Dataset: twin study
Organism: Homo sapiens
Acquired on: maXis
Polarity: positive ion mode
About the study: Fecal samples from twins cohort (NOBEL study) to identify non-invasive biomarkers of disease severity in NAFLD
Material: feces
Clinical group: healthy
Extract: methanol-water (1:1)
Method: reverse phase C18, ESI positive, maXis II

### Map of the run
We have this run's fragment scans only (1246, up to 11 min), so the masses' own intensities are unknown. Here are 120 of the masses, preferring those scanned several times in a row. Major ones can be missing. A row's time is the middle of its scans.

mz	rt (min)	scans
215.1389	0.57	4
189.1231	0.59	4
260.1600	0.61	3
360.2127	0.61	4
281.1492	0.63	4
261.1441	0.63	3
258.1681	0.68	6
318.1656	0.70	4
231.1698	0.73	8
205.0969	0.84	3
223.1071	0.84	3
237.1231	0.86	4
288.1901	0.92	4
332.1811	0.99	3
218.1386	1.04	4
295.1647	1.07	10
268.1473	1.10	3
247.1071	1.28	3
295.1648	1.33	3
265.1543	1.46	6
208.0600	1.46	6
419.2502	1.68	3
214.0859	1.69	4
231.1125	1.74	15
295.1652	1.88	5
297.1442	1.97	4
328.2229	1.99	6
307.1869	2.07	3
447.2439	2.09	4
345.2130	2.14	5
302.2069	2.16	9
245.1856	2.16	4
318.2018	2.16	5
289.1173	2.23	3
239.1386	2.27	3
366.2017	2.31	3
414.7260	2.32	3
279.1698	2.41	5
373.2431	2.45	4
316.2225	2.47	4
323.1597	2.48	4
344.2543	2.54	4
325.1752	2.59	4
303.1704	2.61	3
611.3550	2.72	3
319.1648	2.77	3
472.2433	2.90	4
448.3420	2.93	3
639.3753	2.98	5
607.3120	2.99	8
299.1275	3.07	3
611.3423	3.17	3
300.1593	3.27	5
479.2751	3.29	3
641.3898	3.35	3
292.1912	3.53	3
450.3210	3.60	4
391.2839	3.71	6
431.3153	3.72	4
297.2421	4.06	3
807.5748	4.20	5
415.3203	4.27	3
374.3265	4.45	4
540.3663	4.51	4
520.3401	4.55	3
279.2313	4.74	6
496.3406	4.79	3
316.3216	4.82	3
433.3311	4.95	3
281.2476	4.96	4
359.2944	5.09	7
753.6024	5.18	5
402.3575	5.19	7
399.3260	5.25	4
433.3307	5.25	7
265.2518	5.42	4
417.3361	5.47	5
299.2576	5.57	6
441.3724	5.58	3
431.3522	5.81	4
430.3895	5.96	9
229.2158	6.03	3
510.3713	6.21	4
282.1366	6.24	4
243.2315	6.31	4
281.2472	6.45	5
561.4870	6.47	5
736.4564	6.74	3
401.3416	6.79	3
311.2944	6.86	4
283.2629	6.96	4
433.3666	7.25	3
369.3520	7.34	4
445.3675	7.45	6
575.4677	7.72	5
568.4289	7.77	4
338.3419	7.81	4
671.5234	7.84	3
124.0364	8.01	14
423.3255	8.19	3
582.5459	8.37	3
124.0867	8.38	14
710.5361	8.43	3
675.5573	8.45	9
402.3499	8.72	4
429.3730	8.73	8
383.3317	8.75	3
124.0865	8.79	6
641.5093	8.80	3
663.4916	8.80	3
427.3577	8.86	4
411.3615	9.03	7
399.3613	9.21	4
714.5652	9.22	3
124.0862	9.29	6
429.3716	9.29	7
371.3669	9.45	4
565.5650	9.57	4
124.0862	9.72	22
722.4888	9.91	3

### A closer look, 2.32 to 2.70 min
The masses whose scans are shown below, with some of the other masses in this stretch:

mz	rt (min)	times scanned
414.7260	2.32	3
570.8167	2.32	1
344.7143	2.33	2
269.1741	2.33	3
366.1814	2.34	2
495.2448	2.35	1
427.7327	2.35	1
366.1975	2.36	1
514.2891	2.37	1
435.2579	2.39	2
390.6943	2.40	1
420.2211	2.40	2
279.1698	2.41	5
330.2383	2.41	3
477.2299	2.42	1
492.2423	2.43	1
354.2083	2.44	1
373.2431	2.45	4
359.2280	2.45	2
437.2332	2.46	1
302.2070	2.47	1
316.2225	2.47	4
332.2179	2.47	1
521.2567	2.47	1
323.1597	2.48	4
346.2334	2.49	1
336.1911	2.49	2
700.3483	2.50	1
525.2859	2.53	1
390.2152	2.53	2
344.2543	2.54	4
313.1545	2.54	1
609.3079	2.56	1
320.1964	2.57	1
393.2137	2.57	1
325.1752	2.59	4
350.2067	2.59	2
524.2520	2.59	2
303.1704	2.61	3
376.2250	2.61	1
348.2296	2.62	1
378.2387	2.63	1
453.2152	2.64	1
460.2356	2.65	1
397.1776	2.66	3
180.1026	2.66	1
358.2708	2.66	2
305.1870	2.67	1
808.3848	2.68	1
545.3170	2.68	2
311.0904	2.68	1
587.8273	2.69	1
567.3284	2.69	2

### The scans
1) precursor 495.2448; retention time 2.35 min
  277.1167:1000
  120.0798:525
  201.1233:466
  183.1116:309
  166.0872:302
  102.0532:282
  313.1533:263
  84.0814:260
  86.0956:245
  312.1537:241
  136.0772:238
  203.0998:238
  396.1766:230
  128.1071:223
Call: Best ion formula, uncertain: C23H35N4O8+. Estimated probability 0.58.
Peaks: 396.1766: C18H26N3O7+; 313.1533: C18H21N2O3+; 312.1537: C14H22N3O5+; 277.1167: C14H17N2O4+; 201.1233: C9H17N2O3+; 183.1116: C9H15N2O2+; 128.1071: C7H14NO+; 120.0798: C8H10N+; 86.0956: C5H12N+; 84.0814: C5H10N+

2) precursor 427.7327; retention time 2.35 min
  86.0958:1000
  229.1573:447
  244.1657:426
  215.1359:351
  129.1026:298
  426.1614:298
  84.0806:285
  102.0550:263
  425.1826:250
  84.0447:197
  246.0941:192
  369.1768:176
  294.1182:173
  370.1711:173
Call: By mass alone: 129.1026 C6H13N2O+, 102.0550 C4H8NO2+, 86.0958 C5H12N+, 84.0806 C5H10N+, 84.0447 C4H6NO+. Commonly read as 84.0806 (lysine or pipecolate immonium), 84.0447 (glutamate or glutamine fragment), though other structures fit.

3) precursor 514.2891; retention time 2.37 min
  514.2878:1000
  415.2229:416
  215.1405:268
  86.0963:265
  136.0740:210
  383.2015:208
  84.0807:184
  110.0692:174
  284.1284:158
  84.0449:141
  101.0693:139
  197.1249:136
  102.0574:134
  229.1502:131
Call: By mass alone: 86.0963 C5H12N+, 84.0807 C5H10N+, 84.0449 C4H6NO+. Commonly read as 86.0963 (leucine or isoleucine immonium), 84.0807 (lysine or pipecolate immonium), 84.0449 (glutamate or glutamine fragment), though other structures fit.

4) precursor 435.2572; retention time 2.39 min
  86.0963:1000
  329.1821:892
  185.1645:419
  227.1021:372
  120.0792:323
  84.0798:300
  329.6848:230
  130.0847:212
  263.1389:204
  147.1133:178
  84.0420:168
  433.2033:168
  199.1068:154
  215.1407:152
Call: By mass alone: 86.0963 C5H12N+, 84.0798 C5H10N+. Commonly read as 86.0963 (leucine or isoleucine immonium), 84.0798 (lysine or pipecolate immonium), though other structures fit.

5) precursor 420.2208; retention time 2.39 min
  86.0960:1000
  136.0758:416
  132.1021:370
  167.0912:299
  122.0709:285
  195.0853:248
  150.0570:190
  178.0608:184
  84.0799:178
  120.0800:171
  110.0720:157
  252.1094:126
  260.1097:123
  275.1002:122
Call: By mass alone: 136.0758 C8H10NO+, 132.1021 C6H14NO2+, 120.0800 C8H10N+, 86.0960 C5H12N+, 84.0799 C5H10N+. Commonly read as 136.0758 (tyrosine immonium), 120.0800 (phenylalanine immonium), 86.0960 (leucine or isoleucine immonium), though other structures fit.

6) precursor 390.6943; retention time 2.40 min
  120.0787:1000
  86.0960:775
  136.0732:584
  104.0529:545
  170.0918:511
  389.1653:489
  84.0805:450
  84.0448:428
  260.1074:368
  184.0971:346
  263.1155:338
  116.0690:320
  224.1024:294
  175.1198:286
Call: By mass alone: 86.0960 C5H12N+, 84.0805 C5H10N+, 84.0448 C4H6NO+. Commonly read as 86.0960 (leucine or isoleucine immonium), 84.0805 (lysine or pipecolate immonium), 84.0448 (glutamate or glutamine fragment), though other structures fit.

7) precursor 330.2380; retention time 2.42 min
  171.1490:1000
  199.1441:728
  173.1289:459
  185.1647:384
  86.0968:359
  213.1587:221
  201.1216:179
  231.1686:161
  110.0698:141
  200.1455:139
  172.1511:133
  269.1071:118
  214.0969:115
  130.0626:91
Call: Ion C16H32N3O4+, likely [M+H]+ of C16H31N3O4; structure open. Estimated probability 0.96.
Peaks: 231.1686: C11H23N2O3+; 213.1587: C11H21N2O2+; 201.1216: C9H17N2O3+; 199.1441: C10H19N2O2+; 185.1647: C10H21N2O+; 173.1289: C8H17N2O2+; 171.1490: C9H19N2O+; 110.0698: C5H8N3+; 86.0968: C5H12N+
Structure candidates for C16H31N3O4 [M+H]+, most likely first: Val-Val-Ile, CCC(C)C(NC(=O)C(NC(=O)C(N)C(C)C)C(C)C)C(=O)O 0.16; Val-Val-Leu, CC(C)CC(NC(=O)C(NC(=O)C(N)C(C)C)C(C)C)C(=O)O 0.12; other 0.72

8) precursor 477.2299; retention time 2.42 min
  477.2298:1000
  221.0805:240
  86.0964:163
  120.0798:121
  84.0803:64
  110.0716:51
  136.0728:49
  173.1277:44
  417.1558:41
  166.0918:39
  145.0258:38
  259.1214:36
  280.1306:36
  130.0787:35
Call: By mass alone: 120.0798 C8H10N+, 86.0964 C5H12N+, 84.0803 C5H10N+. Commonly read as 120.0798 (phenylalanine immonium), 86.0964 (leucine or isoleucine immonium), 84.0803 (lysine or pipecolate immonium), though other structures fit.

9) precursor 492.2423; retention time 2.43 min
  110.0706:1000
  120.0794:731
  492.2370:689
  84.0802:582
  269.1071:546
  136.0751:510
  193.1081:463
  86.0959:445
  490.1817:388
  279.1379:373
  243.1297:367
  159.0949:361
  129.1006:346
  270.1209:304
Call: By mass alone: 86.0959 C5H12N+, 84.0802 C5H10N+. Commonly read as 86.0959 (leucine or isoleucine immonium), 84.0802 (lysine or pipecolate immonium), though other structures fit.

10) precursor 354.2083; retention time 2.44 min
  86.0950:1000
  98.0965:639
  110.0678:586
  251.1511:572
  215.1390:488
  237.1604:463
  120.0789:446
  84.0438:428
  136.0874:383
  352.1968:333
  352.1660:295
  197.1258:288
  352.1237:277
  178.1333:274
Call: By mass alone: 98.0965 C6H12N+, 86.0950 C5H12N+, 84.0438 C4H6NO+. Commonly read as 86.0950 (leucine or isoleucine immonium), 84.0438 (glutamate or glutamine fragment), though other structures fit.

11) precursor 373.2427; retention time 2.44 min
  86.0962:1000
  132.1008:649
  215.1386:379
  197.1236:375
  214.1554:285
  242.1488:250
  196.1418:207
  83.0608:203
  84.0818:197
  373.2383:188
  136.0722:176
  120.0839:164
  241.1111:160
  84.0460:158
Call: Tentatively Gln-Leu-Ile, CCC(C)C(NC(=O)C(CC(C)C)NC(=O)C(N)CCC(N)=O)C(=O)O or a related isomer (C17H32N4O5, [M+H]+). A better scan would help confirm this. Estimated probability 0.51.
Peaks: 242.1488: C11H20N3O3+; 215.1386: C10H19N2O3+; 197.1236: C5H17N4O4+; 132.1008: C6H14NO2+; 86.0962: C5H12N+; 83.0608: C4H7N2+

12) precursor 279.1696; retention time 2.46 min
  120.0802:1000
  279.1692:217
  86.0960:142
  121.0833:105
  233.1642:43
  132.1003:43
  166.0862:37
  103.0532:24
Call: [M+H]+, C15H22N2O3, CC(C)CC(NC(=O)C(N)Cc1ccccc1)C(=O)O, H-Phe-Leu-OH [level 2] Could also be Phenylalanylisoleucine (CCC(C)C(NC(=O)C(N)Cc1ccccc1)C(=O)O).
Peaks: 279.1692: precursor; 233.1642: C14H21N2O+; 132.1003: C6H14NO2+; 120.0802: C8H10N+; 103.0532: C8H7+; 86.0960: C5H12N+

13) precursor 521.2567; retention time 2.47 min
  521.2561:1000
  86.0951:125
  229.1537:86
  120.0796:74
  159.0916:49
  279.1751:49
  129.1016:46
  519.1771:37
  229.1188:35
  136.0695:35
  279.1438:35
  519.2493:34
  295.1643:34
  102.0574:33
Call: By mass alone: 86.0951 C5H12N+. Commonly read as 86.0951 (leucine or isoleucine immonium), though other structures fit.

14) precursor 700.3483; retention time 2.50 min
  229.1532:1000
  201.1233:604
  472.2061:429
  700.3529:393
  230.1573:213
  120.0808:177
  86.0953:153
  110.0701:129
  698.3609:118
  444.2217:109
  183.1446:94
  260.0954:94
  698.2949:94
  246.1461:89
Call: By mass alone: 120.0808 C8H10N+, 86.0953 C5H12N+. Commonly read as 120.0808 (phenylalanine immonium), 86.0953 (leucine or isoleucine immonium), though other structures fit.

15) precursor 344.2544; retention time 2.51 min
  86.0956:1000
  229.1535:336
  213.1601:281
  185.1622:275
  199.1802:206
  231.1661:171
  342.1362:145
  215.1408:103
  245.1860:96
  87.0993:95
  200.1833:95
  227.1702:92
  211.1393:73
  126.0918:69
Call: The ion is C17H34N3O4+. Estimated probability 0.93.
Peaks: 245.1860: C12H25N2O3+; 229.1535: C11H21N2O3+; 215.1408: C15H19O+; 213.1601: C11H21N2O2+; 199.1802: C11H23N2O+; 126.0918: C7H12NO+; 86.0956: C5H12N+
Structure candidates for C17H33N3O4 [M+H]+, most likely first: Ile-Ile-Val, CCC(C)C(N)C(=O)NC(C(=O)NC(C(=O)O)C(C)C)C(C)CC 0.14; Leu-Leu-Val, CC(C)CC(N)C(=O)NC(CC(C)C)C(=O)NC(C(=O)O)C(C)C 0.13; Ile-Leu-Val, CCC(C)C(N)C(=O)NC(CC(C)C)C(=O)NC(C(=O)O)C(C)C 0.06; Leu-Ile-Val, CCC(C)C(NC(=O)C(N)CC(C)C)C(=O)NC(C(=O)O)C(C)C 0.05; Leu-Val-Leu, CC(C)CC(N)C(=O)NC(C(=O)NC(CC(C)C)C(=O)O)C(C)C 0.05; other 0.57

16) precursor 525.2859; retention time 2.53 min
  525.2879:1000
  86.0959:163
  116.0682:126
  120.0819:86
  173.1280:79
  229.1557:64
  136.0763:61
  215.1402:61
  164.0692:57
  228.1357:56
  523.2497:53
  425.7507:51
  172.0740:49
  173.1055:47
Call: By mass alone: 136.0763 C8H10NO+, 86.0959 C5H12N+. Commonly read as 136.0763 (tyrosine immonium), 86.0959 (leucine or isoleucine immonium), though other structures fit.

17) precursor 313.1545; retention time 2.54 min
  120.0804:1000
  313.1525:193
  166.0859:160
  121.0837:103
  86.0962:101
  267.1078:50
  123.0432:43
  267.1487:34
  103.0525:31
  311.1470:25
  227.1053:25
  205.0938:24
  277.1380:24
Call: Phe-Phe, NC(Cc1ccccc1)C(=O)NC(Cc1ccccc1)C(=O)O or a close isomer (C18H20N2O3, [M+H]+). Estimated probability 0.92.
Peaks: 313.1525: precursor; 166.0859: C9H12NO2+; 123.0432: C7H7O2+; 120.0804: C8H10N+; 86.0962: C5H12N+

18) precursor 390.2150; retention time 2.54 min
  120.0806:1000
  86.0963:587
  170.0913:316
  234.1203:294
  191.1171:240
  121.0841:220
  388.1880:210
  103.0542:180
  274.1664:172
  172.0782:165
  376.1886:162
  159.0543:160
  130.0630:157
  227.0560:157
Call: By mass alone: 120.0806 C8H10N+, 103.0542 C8H7+, 86.0963 C5H12N+. Commonly read as 120.0806 (phenylalanine immonium), 86.0963 (leucine or isoleucine immonium), though other structures fit.

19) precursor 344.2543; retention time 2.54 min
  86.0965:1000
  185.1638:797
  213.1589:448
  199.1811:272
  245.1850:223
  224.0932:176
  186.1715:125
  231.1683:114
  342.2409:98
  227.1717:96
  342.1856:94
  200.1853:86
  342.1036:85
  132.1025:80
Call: Ion C17H34N3O4+, likely [M+H]+ of C17H33N3O4; structure open. Estimated probability 0.93. Class: Polypeptides.
Peaks: 245.1850: C12H25N2O3+; 231.1683: C11H23N2O3+; 213.1589: C11H21N2O2+; 199.1811: C11H23N2O+; 185.1638: C10H21N2O+; 132.1025: C6H14NO2+; 86.0965: C5H12N+

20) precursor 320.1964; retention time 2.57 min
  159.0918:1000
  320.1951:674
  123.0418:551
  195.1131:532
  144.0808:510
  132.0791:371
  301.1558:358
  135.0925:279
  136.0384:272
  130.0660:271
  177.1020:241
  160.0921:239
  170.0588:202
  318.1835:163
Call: Best ion formula, uncertain: C17H26N3O3+. A better scan would help confirm this. Estimated probability 0.86.
Peaks: 320.1951: precursor; 195.1131: C10H15N2O2+; 177.1020: C10H13N2O+; 170.0588: C11H8NO+; 159.0918: C10H11N2+; 144.0808: C10H10N+; 136.0384: C7H6NO2+; 123.0418: C5H5N3O+•

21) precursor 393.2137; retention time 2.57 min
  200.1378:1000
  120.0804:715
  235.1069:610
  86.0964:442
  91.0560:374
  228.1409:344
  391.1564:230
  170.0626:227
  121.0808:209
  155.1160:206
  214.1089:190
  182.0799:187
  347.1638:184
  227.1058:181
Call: Best ion formula, uncertain: C19H29N4O5+. A better scan would help confirm this. Estimated probability 0.71.
Peaks: 235.1069: C12H15N2O3+; 227.1058: C15H15O2+; 214.1089: C13H14N2O+•; 200.1378: C9H18N3O2+; 182.0799: C9H12NO3+; 120.0804: C8H10N+; 86.0964: C5H12N+
Structure candidates for C19H28N4O5 [M+H]+, most likely first: Asn-Ile-Phe, CCC(C)C(NC(=O)C(N)CC(N)=O)C(=O)NC(Cc1ccccc1)C(=O)O 0.05; Asn-Leu-Phe, CC(C)CC(NC(=O)C(N)CC(N)=O)C(=O)NC(Cc1ccccc1)C(=O)O 0.05; Leu-Asn-Phe, CC(C)CC(N)C(=O)NC(CC(N)=O)C(=O)NC(Cc1ccccc1)C(=O)O 0.04; Ile-Asn-Phe, CCC(C)C(N)C(=O)NC(CC(N)=O)C(=O)NC(Cc1ccccc1)C(=O)O 0.03; other 0.83

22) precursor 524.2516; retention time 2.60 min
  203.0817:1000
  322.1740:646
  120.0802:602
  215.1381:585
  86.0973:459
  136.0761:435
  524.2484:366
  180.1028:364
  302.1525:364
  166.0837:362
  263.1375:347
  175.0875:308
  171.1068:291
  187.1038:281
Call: By mass alone: 136.0761 C8H10NO+, 120.0802 C8H10N+, 86.0973 C5H12N+. Commonly read as 136.0761 (tyrosine immonium), 120.0802 (phenylalanine immonium), 86.0973 (leucine or isoleucine immonium), though other structures fit.

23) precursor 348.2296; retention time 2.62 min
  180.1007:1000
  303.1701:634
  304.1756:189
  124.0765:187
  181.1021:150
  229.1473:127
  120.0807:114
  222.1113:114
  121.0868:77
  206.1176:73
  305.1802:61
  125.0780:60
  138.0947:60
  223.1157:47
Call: Neutral losses: C2H7N to 303.1701. By mass alone: 120.0807 C8H10N+.

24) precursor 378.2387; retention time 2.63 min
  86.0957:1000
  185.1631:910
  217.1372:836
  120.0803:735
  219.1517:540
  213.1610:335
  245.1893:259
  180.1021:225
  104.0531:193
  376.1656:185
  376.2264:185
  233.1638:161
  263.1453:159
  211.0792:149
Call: Ion C20H32N3O4+, likely [M+H]+ of C20H31N3O4; structure open. Estimated probability 0.78.
Peaks: 245.1893: C17H25O+; 233.1638: C14H21N2O+; 185.1631: C10H21N2O+; 180.1021: C10H14NO2+; 120.0803: C8H10N+; 86.0957: C5H12N+
Structure candidates for C20H31N3O4 [M+H]+, most likely first: Val-Ile-Phe, CCC(C)C(NC(=O)C(N)C(C)C)C(=O)NC(Cc1ccccc1)C(=O)O 0.07; Leu-Val-Phe, CC(C)CC(N)C(=O)NC(C(=O)NC(Cc1ccccc1)C(=O)O)C(C)C 0.05; Ile-Val-Phe, CCC(C)C(N)C(=O)NC(C(=O)NC(Cc1ccccc1)C(=O)O)C(C)C 0.05; Val-Leu-Phe, CC(C)CC(NC(=O)C(N)C(C)C)C(=O)NC(Cc1ccccc1)C(=O)O 0.04; other 0.79

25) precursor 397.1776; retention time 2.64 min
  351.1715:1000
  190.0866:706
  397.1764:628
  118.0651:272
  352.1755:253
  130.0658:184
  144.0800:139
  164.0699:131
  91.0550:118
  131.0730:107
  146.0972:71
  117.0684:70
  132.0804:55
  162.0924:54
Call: [M+H]+, C22H24N2O5, O=C(O)CN1C(=O)C(NC(CCc2ccccc2)C(=O)O)CCc2ccccc21, Benazeprilat [level 2].
Peaks: 397.1764: precursor; 351.1715: C21H23N2O3+; 190.0866: C11H12NO2+; 164.0699: C9H10NO2+; 144.0800: C10H10N+; 131.0730: C9H9N+•; 130.0658: C9H8N+; 118.0651: C8H8N+; 117.0684: C9H9+; 91.0550: C7H7+ benzyl/tropylium

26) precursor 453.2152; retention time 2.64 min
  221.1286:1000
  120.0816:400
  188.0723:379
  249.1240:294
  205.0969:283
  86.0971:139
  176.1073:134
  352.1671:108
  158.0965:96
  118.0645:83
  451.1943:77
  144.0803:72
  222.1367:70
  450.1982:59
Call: Likely CC(O)C(N)C(=O)NC(Cc1ccccc1)C(=O)NC(Cc1c[nH]c2ccccc12)C(=O)O or a close isomer (C24H28N4O5, [M+H]+). Estimated probability 0.72.
Peaks: 249.1240: C13H17N2O3+; 221.1286: C12H17N2O2+; 205.0969: C11H13N2O2+; 176.1073: C11H14NO+; 158.0965: C11H12N+; 144.0803: C10H10N+; 118.0645: C8H8N+; 86.0971: C5H12N+

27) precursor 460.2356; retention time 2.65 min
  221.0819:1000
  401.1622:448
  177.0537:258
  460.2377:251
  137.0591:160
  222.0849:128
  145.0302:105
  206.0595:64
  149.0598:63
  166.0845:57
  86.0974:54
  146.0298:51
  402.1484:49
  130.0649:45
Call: Best ion formula, uncertain: C25H34NO7+. Estimated probability 0.66.
Peaks: 221.0819: C15H11NO+•; 206.0595: C14H8NO+; 177.0537: C10H9O3+; 166.0845: C9H12NO2+; 149.0598: C9H9O2+; 137.0591: C8H9O2+; 130.0649: C9H8N+
Structure candidates for C25H34NO7 [M]+, most likely first: COc1cc(CC(CO)Oc2ccc(C=CC(=O)OCC[N+](C)(C)C)cc2OC)ccc1O (in silico) 0.11; other 0.89

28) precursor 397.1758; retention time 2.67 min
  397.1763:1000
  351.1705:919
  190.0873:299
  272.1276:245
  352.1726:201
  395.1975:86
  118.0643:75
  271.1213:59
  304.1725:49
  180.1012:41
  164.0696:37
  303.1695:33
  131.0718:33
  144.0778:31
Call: Benazeprilat, O=C(O)CN1C(=O)C(NC(CCc2ccccc2)C(=O)O)CCc2ccccc21 or a close isomer (C22H24N2O5, [M+H]+). Estimated probability 0.95.
Peaks: 397.1763: precursor; 351.1705: C21H23N2O3+; 272.1276: C16H18NO3+; 271.1213: C19H15N2+; 180.1012: C10H14NO2+; 164.0696: C9H10NO2+; 118.0643: C8H8N+

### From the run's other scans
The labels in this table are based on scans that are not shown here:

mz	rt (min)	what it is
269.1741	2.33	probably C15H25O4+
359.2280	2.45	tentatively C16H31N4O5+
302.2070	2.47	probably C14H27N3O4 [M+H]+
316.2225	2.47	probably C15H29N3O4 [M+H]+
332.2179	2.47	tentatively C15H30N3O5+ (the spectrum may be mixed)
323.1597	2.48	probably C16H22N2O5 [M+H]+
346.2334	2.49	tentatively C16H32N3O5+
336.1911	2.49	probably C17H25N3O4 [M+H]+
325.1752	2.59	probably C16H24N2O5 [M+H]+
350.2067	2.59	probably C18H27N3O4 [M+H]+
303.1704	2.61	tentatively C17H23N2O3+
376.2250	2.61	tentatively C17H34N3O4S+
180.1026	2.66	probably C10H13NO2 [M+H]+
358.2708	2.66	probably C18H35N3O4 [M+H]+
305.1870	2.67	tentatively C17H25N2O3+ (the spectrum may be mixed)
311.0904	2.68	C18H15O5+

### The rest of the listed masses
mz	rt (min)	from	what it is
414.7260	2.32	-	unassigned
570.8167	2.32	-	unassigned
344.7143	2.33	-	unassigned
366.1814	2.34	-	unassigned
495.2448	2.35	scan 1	tentatively C23H35N4O8+
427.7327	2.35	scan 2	unassigned
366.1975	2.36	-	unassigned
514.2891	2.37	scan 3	unassigned
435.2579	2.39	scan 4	unassigned
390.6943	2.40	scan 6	unassigned
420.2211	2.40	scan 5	unassigned
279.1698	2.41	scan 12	putatively H-Phe-Leu-OH or an isomer, C15H22N2O3 [M+H]+
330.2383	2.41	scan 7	probably C16H31N3O4 [M+H]+
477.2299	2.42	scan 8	unassigned
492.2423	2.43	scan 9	unassigned
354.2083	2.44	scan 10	unassigned
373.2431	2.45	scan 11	tentatively Gln-Leu-Ile or an isomer, C17H32N4O5 [M+H]+
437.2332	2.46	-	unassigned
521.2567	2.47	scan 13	unassigned
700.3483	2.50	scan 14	unassigned
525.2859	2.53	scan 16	unassigned
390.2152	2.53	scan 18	unassigned
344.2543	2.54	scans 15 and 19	probably C17H33N3O4 [M+H]+
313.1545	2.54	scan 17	Phe-Phe or an isomer, C18H20N2O3 [M+H]+
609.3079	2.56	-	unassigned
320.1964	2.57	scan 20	tentatively C17H26N3O3+
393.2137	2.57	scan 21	tentatively C19H29N4O5+
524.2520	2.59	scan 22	unassigned
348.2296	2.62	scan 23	unassigned
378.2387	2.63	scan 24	probably C20H31N3O4 [M+H]+
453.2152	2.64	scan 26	likely CC(O)C(N)C(=O)NC(Cc1ccccc1)C(=O)NC(Cc1c[nH]c2ccccc12)C(=O)O or an isomer, C24H28N4O5 [M+H]+
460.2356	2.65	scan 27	tentatively C25H34NO7+
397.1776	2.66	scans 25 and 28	putatively Benazeprilat, C22H24N2O5 [M+H]+
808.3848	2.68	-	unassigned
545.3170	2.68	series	probably a PEG-type polymer or detergent, in a series 44.026 Da apart in neutral mass
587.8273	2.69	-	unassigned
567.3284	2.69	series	probably a PEG-type polymer or detergent, in a series 44.026 Da apart in neutral mass